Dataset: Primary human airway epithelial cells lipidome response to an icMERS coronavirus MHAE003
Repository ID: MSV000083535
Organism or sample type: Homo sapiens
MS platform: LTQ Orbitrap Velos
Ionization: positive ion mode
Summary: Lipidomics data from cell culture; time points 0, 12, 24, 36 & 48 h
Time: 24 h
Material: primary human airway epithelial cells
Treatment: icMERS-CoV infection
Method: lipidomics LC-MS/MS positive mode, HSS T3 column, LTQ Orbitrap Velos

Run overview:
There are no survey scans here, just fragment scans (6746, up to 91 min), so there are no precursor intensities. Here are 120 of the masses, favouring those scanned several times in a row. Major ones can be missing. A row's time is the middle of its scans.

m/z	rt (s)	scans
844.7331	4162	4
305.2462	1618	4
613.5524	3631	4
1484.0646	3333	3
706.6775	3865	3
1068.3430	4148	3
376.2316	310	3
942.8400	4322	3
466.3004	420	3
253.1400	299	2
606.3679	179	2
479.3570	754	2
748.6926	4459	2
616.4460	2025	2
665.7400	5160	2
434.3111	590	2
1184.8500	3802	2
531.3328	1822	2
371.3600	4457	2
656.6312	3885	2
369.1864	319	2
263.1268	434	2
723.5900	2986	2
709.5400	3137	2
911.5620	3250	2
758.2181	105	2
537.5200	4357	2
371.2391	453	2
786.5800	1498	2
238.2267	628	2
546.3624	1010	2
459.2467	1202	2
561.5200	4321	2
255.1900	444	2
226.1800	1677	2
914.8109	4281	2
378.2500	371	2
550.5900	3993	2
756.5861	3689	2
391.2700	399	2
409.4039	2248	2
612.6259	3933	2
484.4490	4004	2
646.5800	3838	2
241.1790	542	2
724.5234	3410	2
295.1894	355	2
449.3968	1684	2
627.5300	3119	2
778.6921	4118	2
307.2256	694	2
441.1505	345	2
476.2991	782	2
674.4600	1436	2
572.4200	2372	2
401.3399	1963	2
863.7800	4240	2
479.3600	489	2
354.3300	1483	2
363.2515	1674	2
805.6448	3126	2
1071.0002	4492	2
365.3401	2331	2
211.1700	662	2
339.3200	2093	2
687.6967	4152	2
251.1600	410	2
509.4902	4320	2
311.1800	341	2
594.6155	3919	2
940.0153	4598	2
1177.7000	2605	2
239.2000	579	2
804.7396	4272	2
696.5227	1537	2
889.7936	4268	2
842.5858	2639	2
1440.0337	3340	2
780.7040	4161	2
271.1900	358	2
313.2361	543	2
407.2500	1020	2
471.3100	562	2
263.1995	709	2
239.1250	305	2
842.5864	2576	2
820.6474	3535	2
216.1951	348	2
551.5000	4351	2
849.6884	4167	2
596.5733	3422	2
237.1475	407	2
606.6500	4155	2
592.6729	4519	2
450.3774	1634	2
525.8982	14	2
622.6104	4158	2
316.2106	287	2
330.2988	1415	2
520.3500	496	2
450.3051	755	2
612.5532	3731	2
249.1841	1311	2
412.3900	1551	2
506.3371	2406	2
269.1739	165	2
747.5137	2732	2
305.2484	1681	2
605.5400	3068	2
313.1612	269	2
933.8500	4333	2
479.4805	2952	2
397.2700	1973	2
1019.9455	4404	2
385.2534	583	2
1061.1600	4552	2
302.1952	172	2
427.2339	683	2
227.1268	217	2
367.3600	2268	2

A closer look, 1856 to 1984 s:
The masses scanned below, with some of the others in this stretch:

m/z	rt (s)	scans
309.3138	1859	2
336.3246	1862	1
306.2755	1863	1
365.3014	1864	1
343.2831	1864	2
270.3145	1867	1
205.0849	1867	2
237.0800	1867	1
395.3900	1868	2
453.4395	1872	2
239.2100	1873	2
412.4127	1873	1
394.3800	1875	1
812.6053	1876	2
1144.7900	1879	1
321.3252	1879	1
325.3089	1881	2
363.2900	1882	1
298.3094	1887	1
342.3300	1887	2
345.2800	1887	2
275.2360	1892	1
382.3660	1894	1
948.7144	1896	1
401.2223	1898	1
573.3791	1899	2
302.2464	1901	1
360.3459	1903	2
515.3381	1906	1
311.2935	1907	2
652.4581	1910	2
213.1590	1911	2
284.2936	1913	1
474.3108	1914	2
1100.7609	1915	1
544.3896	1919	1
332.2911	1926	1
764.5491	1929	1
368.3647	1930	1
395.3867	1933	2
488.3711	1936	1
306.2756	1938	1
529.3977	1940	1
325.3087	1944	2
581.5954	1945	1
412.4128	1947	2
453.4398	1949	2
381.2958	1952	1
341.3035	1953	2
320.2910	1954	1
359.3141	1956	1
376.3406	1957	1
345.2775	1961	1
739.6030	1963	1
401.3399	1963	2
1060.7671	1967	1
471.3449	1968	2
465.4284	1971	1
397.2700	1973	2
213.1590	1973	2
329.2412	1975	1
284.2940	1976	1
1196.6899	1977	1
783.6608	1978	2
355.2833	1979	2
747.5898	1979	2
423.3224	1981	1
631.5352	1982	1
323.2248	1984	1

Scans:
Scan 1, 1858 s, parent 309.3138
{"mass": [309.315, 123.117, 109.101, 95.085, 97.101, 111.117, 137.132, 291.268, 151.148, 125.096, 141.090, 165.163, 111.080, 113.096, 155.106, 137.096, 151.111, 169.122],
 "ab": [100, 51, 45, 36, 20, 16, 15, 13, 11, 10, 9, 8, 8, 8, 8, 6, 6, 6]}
Ion formula C21H41O+; adduct and structure open. Estimated probability 1.00.
Peak formulas, by exact mass: m/z 95.085 C7H11+; m/z 97.101 C7H13+; m/z 109.101 C8H13+; m/z 111.080 C7H11O+ (C14H30 lost); m/z 111.117 C8H15+ (C13H26O lost); m/z 113.096 C7H13O+ (C14H28 lost); m/z 123.117 C9H15+ (C12H26O lost); m/z 125.096 C8H13O+ (C13H28 lost); m/z 137.132 C10H17+ (C11H24O lost); m/z 151.148 C11H19+ (C10H22O lost); m/z 165.163 C12H21+ (C9H20O lost); m/z 309.315 C21H41O+ precursor

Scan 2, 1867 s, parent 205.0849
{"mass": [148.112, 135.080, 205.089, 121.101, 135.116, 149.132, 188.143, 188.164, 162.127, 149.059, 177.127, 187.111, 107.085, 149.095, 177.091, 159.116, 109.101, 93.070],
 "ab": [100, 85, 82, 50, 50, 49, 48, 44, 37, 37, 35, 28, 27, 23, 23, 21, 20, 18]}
Ion formula C12H13O3+; adduct and structure open. This scan alone may not settle the call.

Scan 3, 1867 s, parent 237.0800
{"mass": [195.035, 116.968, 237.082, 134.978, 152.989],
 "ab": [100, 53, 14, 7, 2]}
Likely inorganic or metal-containing ion. Estimated probability 0.93.

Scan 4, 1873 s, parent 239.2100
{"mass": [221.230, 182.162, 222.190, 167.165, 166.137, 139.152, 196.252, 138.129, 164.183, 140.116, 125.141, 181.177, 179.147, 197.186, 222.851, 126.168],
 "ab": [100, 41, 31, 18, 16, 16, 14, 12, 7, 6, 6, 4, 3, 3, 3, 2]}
Ion formula C14H27N2O+; adduct and structure open. This scan alone may not settle the call. Much of the strong signal is not assigned to this ion.

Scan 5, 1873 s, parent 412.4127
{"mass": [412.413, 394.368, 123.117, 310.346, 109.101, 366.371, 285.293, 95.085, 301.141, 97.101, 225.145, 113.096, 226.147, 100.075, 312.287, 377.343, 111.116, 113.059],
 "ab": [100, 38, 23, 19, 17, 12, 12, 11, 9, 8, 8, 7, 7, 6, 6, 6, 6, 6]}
Tentative composition C26H54NO2+. Estimated probability 0.51.
Candidates for C26H53NO2 [M+H]+, with the chance of each: 0.24 2-(icosylamino)-4-methylpentanoic acid, CCCCCCCCCCCCCCCCCCCCNC(CC(C)C)C(=O)O; 0.09 CCCCCCCCCCCCCCCCCCCCNC(C(=O)O)C(C)CC; 0.67 not listed
Peak formulas, by exact mass: m/z 95.085 C7H11+; m/z 97.101 C7H13+; m/z 100.075 C5H10NO+; m/z 109.101 C8H13+; m/z 111.116 C8H15+; m/z 113.059 C6H9O2+; m/z 113.096 C7H13O+; m/z 123.117 C9H15+; m/z 310.346 C21H44N+ (C5H10O2 lost); m/z 312.287 C19H38NO2+ (C7H16 lost); m/z 366.371 C24H48NO+ (C2H6O lost); m/z 412.413 C26H54NO2+ precursor

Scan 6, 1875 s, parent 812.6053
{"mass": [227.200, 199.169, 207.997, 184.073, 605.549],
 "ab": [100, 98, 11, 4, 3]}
Likely CCCCCCCCCCCC(=O)OCCOCCOCCOCCOCCOCCOCCOCCOCCOCCOC(=O)CCCCCCCCC or a close isomer (C42H82O13, [M+NH4]+). Estimated probability 0.76.
Peak formulas, by exact mass: m/z 199.169 C12H23O2+; m/z 227.200 C14H27O2+

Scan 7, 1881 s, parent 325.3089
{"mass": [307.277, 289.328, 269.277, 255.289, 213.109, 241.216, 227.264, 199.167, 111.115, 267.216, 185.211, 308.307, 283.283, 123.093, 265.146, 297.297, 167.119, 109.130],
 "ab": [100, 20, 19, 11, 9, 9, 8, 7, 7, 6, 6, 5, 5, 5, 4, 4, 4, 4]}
Tentative composition C21H41O2+. This scan alone may not settle the call. Much of the strong signal is not assigned to this ion.

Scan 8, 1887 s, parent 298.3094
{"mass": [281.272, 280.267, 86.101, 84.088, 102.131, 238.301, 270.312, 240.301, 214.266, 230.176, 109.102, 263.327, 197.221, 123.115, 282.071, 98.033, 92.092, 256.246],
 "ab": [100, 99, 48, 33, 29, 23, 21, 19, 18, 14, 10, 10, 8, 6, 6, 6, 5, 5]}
Ion formula C19H40NO+; adduct and structure open.

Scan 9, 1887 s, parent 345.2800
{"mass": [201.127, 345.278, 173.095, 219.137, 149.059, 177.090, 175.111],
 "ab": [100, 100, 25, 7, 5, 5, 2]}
Ion formula C23H37O2+; adduct and structure open. Estimated probability 0.97.
Peak formulas, by exact mass: m/z 149.059 C9H9O2+ (C14H28 lost); m/z 173.095 C12H13O+ (C11H24O lost); m/z 177.090 C11H13O2+ (C12H24 lost); m/z 201.127 C14H17O+ (C9H20O lost); m/z 219.137 C14H19O2+ (C9H18 lost); m/z 345.278 C23H37O2+ precursor

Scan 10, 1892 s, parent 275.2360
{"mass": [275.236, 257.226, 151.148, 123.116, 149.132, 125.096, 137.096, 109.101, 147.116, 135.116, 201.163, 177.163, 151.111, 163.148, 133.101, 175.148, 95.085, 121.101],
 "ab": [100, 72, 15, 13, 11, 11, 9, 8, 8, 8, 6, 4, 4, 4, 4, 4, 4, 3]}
Ion C19H31O+, likely [M+H]+ of C19H30O; structure open. Estimated probability 0.81.
Peak formulas, by exact mass: m/z 95.085 C7H11+ (C12H20O lost); m/z 109.101 C8H13+ (C11H18O lost); m/z 121.101 C9H13+ (C10H18O lost); m/z 123.116 C9H15+ (C10H16O lost); m/z 125.096 C8H13O+ (C11H18 lost); m/z 133.101 C10H13+ (C9H18O lost); m/z 135.116 C10H15+ (C9H16O lost); m/z 137.096 C9H13O+ (C10H18 lost); m/z 147.116 C11H15+ (C8H16O lost); m/z 149.132 C11H17+ (C8H14O lost); m/z 151.111 C10H15O+ (C9H16 lost); m/z 151.148 C11H19+ (C8H12O lost); m/z 163.148 C12H19+ (C7H12O lost); m/z 175.148 C13H19+ (C6H12O lost); m/z 177.163 C13H21+ (C6H10O lost); m/z 201.163 C15H21+ (C4H10O lost); m/z 257.226 C19H29+ (H2O lost); m/z 275.236 C19H31O+ precursor

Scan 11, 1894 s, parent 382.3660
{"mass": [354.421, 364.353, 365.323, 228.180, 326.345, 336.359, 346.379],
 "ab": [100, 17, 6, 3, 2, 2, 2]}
Tentative composition C24H48NO2+. This scan alone may not settle the call. Much of the strong signal is not assigned to this ion.

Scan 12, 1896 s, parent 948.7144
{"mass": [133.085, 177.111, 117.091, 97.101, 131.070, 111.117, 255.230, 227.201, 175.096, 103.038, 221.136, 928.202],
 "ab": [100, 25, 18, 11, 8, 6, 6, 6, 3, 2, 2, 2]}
Tentatively CCCCCCCCCCCCCCCCCCOCCOCCOCCOCCOCCOCCOCCOCCOCCOCCOCCOCCOCCOCCOCCO or a related isomer (C48H98O16, [M+NH4]+). Estimated probability 0.61. Likely class: Organooxygen compounds.
Peak formulas, by exact mass: m/z 97.101 C7H13+; m/z 111.117 C8H15+; m/z 117.091 C6H13O2+; m/z 131.070 C6H11O3+; m/z 133.085 C6H13O3+; m/z 177.111 C8H17O4+; m/z 227.201 C14H27O2+; m/z 255.230 C16H31O2+

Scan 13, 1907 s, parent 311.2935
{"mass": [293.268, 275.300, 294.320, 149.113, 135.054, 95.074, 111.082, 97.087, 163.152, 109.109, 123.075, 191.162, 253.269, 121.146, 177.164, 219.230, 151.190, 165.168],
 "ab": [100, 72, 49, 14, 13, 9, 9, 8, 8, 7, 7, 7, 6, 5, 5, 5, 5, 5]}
Tentative composition C20H39O2+. Much of the strong signal is not assigned to this ion.

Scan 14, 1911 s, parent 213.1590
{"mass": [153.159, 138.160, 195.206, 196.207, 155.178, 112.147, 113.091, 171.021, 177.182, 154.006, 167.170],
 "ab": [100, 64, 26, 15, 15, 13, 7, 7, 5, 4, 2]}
Ion formula C11H21N2O2+; adduct and structure open. This scan alone may not settle the call. Much of the strong signal is not assigned to this ion.

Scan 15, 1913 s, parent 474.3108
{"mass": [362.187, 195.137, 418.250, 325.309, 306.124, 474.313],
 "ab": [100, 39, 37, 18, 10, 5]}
Mass differences fit C4H8 to 418.250. Candidate ion formulas, none certain: C28H45NO3P+ 0.24. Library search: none.

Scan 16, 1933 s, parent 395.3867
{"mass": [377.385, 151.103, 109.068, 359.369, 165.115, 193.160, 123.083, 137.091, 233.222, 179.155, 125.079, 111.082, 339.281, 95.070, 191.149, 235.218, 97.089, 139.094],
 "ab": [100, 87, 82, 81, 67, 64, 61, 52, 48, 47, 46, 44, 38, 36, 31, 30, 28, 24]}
Ion formula C26H51O2+; adduct and structure open. This scan alone may not settle the call. Much of the strong signal is not assigned to this ion.

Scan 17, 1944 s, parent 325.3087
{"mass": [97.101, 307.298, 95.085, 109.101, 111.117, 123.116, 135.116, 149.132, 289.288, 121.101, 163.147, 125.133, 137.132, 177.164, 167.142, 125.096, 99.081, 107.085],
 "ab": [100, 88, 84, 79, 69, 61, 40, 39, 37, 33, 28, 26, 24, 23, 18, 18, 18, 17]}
Ion C21H41O2+, likely [M+H]+ of C21H40O2; structure open. Estimated probability 0.90. Likely class: Fatty Acyls.
Peak formulas, by exact mass: m/z 95.085 C7H11+; m/z 97.101 C7H13+; m/z 99.081 C6H11O+; m/z 107.085 C8H11+; m/z 109.101 C8H13+; m/z 111.117 C8H15+; m/z 121.101 C9H13+; m/z 123.116 C9H15+; m/z 125.096 C8H13O+; m/z 125.133 C9H17+; m/z 135.116 C10H15+; m/z 137.132 C10H17+ (C11H24O2 lost); m/z 149.132 C11H17+; m/z 163.147 C12H19+; m/z 167.142 C11H19O+ (C10H22O lost); m/z 177.164 C13H21+; m/z 289.288 C21H37+ (2 H2O lost); m/z 307.298 C21H39O+ (H2O lost)

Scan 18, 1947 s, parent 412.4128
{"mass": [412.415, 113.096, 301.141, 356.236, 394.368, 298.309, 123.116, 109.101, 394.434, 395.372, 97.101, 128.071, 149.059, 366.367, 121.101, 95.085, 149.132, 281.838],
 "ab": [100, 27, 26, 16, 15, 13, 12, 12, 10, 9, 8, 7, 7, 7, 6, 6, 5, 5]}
Tentative composition C26H54NO2+.

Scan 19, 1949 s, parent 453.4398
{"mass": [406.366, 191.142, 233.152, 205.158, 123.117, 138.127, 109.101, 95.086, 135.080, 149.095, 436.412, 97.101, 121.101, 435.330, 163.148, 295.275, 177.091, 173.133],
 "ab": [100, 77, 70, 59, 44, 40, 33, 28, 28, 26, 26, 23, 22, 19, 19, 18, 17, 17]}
Tentative composition C28H57N2O2+. This ion alone may not settle the call. Estimated probability 0.81.
Peak formulas, by exact mass: m/z 95.086 C7H11+; m/z 97.101 C7H13+; m/z 109.101 C8H13+; m/z 121.101 C9H13+; m/z 123.117 C9H15+; m/z 135.080 C9H11O+; m/z 138.127 C9H16N+; m/z 149.095 C10H13O+; m/z 163.148 C12H19+; m/z 173.133 C13H17+; m/z 191.142 C13H19O+; m/z 205.158 C14H21O+; m/z 295.275 C18H35N2O+ (C10H22O lost); m/z 436.412 C28H54NO2+ (NH3 lost)

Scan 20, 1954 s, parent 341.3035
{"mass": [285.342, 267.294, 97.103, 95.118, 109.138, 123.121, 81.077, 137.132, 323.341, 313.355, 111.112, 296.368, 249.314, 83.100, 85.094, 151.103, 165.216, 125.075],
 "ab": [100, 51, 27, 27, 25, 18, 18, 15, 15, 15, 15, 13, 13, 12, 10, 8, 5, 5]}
Tentative composition C21H41O3+. Much of the strong signal is not assigned to this ion.

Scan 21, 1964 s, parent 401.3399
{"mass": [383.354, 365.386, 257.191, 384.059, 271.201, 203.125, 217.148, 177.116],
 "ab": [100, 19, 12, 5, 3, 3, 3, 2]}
Ion formula C27H45O2+; adduct and structure open. This scan alone may not settle the call. Much of the strong signal is not assigned to this ion.

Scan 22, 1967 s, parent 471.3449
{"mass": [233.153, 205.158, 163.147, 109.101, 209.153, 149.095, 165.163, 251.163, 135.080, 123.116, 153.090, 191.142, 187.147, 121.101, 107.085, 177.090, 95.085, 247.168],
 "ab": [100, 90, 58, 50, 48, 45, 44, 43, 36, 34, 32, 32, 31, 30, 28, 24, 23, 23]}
Ion C30H47O4+, likely [M+H]+ of C30H46O4; structure open. Estimated probability 0.80.
Peak formulas, by exact mass: m/z 95.085 C7H11+; m/z 107.085 C8H11+; m/z 109.101 C8H13+; m/z 121.101 C9H13+; m/z 123.116 C9H15+; m/z 135.080 C9H11O+; m/z 149.095 C10H13O+; m/z 153.090 C9H13O2+; m/z 163.147 C12H19+; m/z 165.163 C12H21+; m/z 177.090 C11H13O2+; m/z 187.147 C14H19+; m/z 191.142 C13H19O+; m/z 205.158 C14H21O+; m/z 209.153 C13H21O2+; m/z 233.153 C15H21O2+; m/z 247.168 C16H23O2+; m/z 251.163 C15H23O3+

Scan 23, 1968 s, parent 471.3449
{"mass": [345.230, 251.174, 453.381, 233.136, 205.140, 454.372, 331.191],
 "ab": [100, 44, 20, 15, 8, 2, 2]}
Ion formula C30H47O4+; adduct and structure open. This scan alone may not settle the call. Much of the strong signal is not assigned to this ion.

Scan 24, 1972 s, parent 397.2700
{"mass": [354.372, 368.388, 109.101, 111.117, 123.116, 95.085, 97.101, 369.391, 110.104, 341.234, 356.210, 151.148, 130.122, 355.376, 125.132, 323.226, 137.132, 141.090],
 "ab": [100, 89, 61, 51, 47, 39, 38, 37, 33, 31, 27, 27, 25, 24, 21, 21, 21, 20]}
Low-mass fragments fit 151.148 C11H19+, 137.132 C10H17+, 125.132 C9H17+, 123.116 C9H15+, 111.117 C8H15+, 109.101 C8H13+, 97.101 C7H13+, 95.085 C7H11+. Formula: undetermined. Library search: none.

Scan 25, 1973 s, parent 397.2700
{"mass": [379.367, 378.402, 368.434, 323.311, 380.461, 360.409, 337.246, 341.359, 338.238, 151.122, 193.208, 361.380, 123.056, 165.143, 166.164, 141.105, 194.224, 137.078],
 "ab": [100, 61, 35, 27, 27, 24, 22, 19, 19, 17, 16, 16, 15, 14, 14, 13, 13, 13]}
Low-mass fragments fit 151.122 C9H15N2+. Formula: undetermined. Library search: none.

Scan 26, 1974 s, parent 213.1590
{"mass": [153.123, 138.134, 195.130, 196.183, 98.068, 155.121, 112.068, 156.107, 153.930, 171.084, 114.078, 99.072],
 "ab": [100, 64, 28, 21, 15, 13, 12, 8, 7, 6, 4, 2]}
Ion formula C11H21N2O2+; adduct and structure open. This scan alone may not settle the call. Much of the strong signal is not assigned to this ion.

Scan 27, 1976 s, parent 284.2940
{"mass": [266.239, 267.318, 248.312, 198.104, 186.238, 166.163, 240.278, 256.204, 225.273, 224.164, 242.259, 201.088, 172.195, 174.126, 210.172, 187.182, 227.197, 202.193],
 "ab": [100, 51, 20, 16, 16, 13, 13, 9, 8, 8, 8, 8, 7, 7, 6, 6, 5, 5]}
Tentative composition C18H38NO+.

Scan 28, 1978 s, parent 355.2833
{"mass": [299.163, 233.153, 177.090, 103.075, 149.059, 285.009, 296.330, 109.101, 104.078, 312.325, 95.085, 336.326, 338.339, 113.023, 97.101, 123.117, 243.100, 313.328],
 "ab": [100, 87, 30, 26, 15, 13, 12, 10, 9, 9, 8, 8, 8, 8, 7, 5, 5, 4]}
Tentative composition C21H39O4+. This scan alone may not settle the call.

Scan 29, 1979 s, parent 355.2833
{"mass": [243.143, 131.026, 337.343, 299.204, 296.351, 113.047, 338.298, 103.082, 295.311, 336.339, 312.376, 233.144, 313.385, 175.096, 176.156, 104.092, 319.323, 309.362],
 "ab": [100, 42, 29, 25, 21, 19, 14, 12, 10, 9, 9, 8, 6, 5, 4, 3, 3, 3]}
Tentative composition C21H39O4+. This scan alone may not settle the call. Much of the strong signal is not assigned to this ion.

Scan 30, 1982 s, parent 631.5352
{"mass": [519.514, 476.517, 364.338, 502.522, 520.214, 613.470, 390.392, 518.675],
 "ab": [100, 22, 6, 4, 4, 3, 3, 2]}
Likely inorganic or metal-containing ion. Estimated probability 0.65.

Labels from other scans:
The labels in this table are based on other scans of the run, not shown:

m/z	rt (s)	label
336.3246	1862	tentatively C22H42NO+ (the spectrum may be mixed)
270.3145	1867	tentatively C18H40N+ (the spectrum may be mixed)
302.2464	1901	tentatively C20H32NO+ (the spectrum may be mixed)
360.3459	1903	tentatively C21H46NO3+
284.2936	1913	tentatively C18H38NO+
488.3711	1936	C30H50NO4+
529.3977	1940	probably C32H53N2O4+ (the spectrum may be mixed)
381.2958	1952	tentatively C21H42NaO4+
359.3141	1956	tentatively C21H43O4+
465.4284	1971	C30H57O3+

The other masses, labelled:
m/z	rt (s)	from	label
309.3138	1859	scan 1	C21H41O+
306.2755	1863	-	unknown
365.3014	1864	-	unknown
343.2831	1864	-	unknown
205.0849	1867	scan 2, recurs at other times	probably C12H13O3+ (perhaps background, or a peak's tail)
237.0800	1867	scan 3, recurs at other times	probably an inorganic or metal-containing ion (perhaps background, or a peak's tail)
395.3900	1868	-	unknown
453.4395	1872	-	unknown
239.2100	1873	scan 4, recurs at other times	probably C14H27N2O+ (the spectrum may be mixed) (perhaps background, or a peak's tail)
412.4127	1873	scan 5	tentatively C26H54NO2+
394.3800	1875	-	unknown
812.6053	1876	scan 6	likely CCCCCCCCCCCC(=O)OCCOCCOCCOCCOCCOCCOCCOCCOCCOCCOC(=O)CCCCCCCCC or an isomer, C42H82O13 [M+NH4]+, usually a lab contaminant
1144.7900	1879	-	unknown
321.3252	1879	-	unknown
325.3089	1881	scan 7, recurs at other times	tentatively C21H41O2+ (the spectrum may be mixed) (perhaps background, or a peak's tail)
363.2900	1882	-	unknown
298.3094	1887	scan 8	probably C19H40NO+
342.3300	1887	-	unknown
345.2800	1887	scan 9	C23H37O2+
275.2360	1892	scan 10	probably C19H30O [M+H]+
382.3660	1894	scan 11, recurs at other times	tentatively C24H48NO2+ (the spectrum may be mixed) (perhaps background, or a peak's tail)
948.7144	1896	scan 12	tentatively CCCCCCCCCCCCCCCCCCOCCOCCOCCOCCOCCOCCOCCOCCOCCOCCOCCOCCOCCOCCOCCO or an isomer, C48H98O16 [M+NH4]+, usually a lab contaminant
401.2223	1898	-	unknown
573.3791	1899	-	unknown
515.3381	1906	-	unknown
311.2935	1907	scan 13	tentatively C20H39O2+ (the spectrum may be mixed)
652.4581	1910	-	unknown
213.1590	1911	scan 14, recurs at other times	probably C11H21N2O2+ (the spectrum may be mixed) (perhaps background, or a peak's tail)
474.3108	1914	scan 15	unknown
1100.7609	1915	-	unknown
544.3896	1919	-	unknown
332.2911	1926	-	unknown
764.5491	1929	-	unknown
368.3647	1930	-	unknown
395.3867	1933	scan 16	probably C26H51O2+ (the spectrum may be mixed)
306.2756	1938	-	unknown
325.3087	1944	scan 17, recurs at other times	probably C21H40O2 [M+H]+ (perhaps background, or a peak's tail)
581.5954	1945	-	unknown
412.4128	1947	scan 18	tentatively C26H54NO2+
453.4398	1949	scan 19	tentatively C28H57N2O2+
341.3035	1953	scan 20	tentatively C21H41O3+ (the spectrum may be mixed)
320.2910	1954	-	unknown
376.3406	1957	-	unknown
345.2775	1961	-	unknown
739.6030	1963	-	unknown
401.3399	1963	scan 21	probably C27H45O2+ (the spectrum may be mixed)
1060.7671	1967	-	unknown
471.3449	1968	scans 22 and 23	probably C30H46O4 [M+H]+
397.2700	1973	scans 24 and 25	unknown
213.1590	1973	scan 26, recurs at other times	probably C11H21N2O2+ (the spectrum may be mixed) (perhaps background, or a peak's tail)
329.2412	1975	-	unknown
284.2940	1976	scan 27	tentatively C18H38NO+
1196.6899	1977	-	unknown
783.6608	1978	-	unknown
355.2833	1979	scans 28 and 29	tentatively C21H39O4+
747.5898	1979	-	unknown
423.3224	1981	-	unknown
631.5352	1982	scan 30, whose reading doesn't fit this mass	unknown
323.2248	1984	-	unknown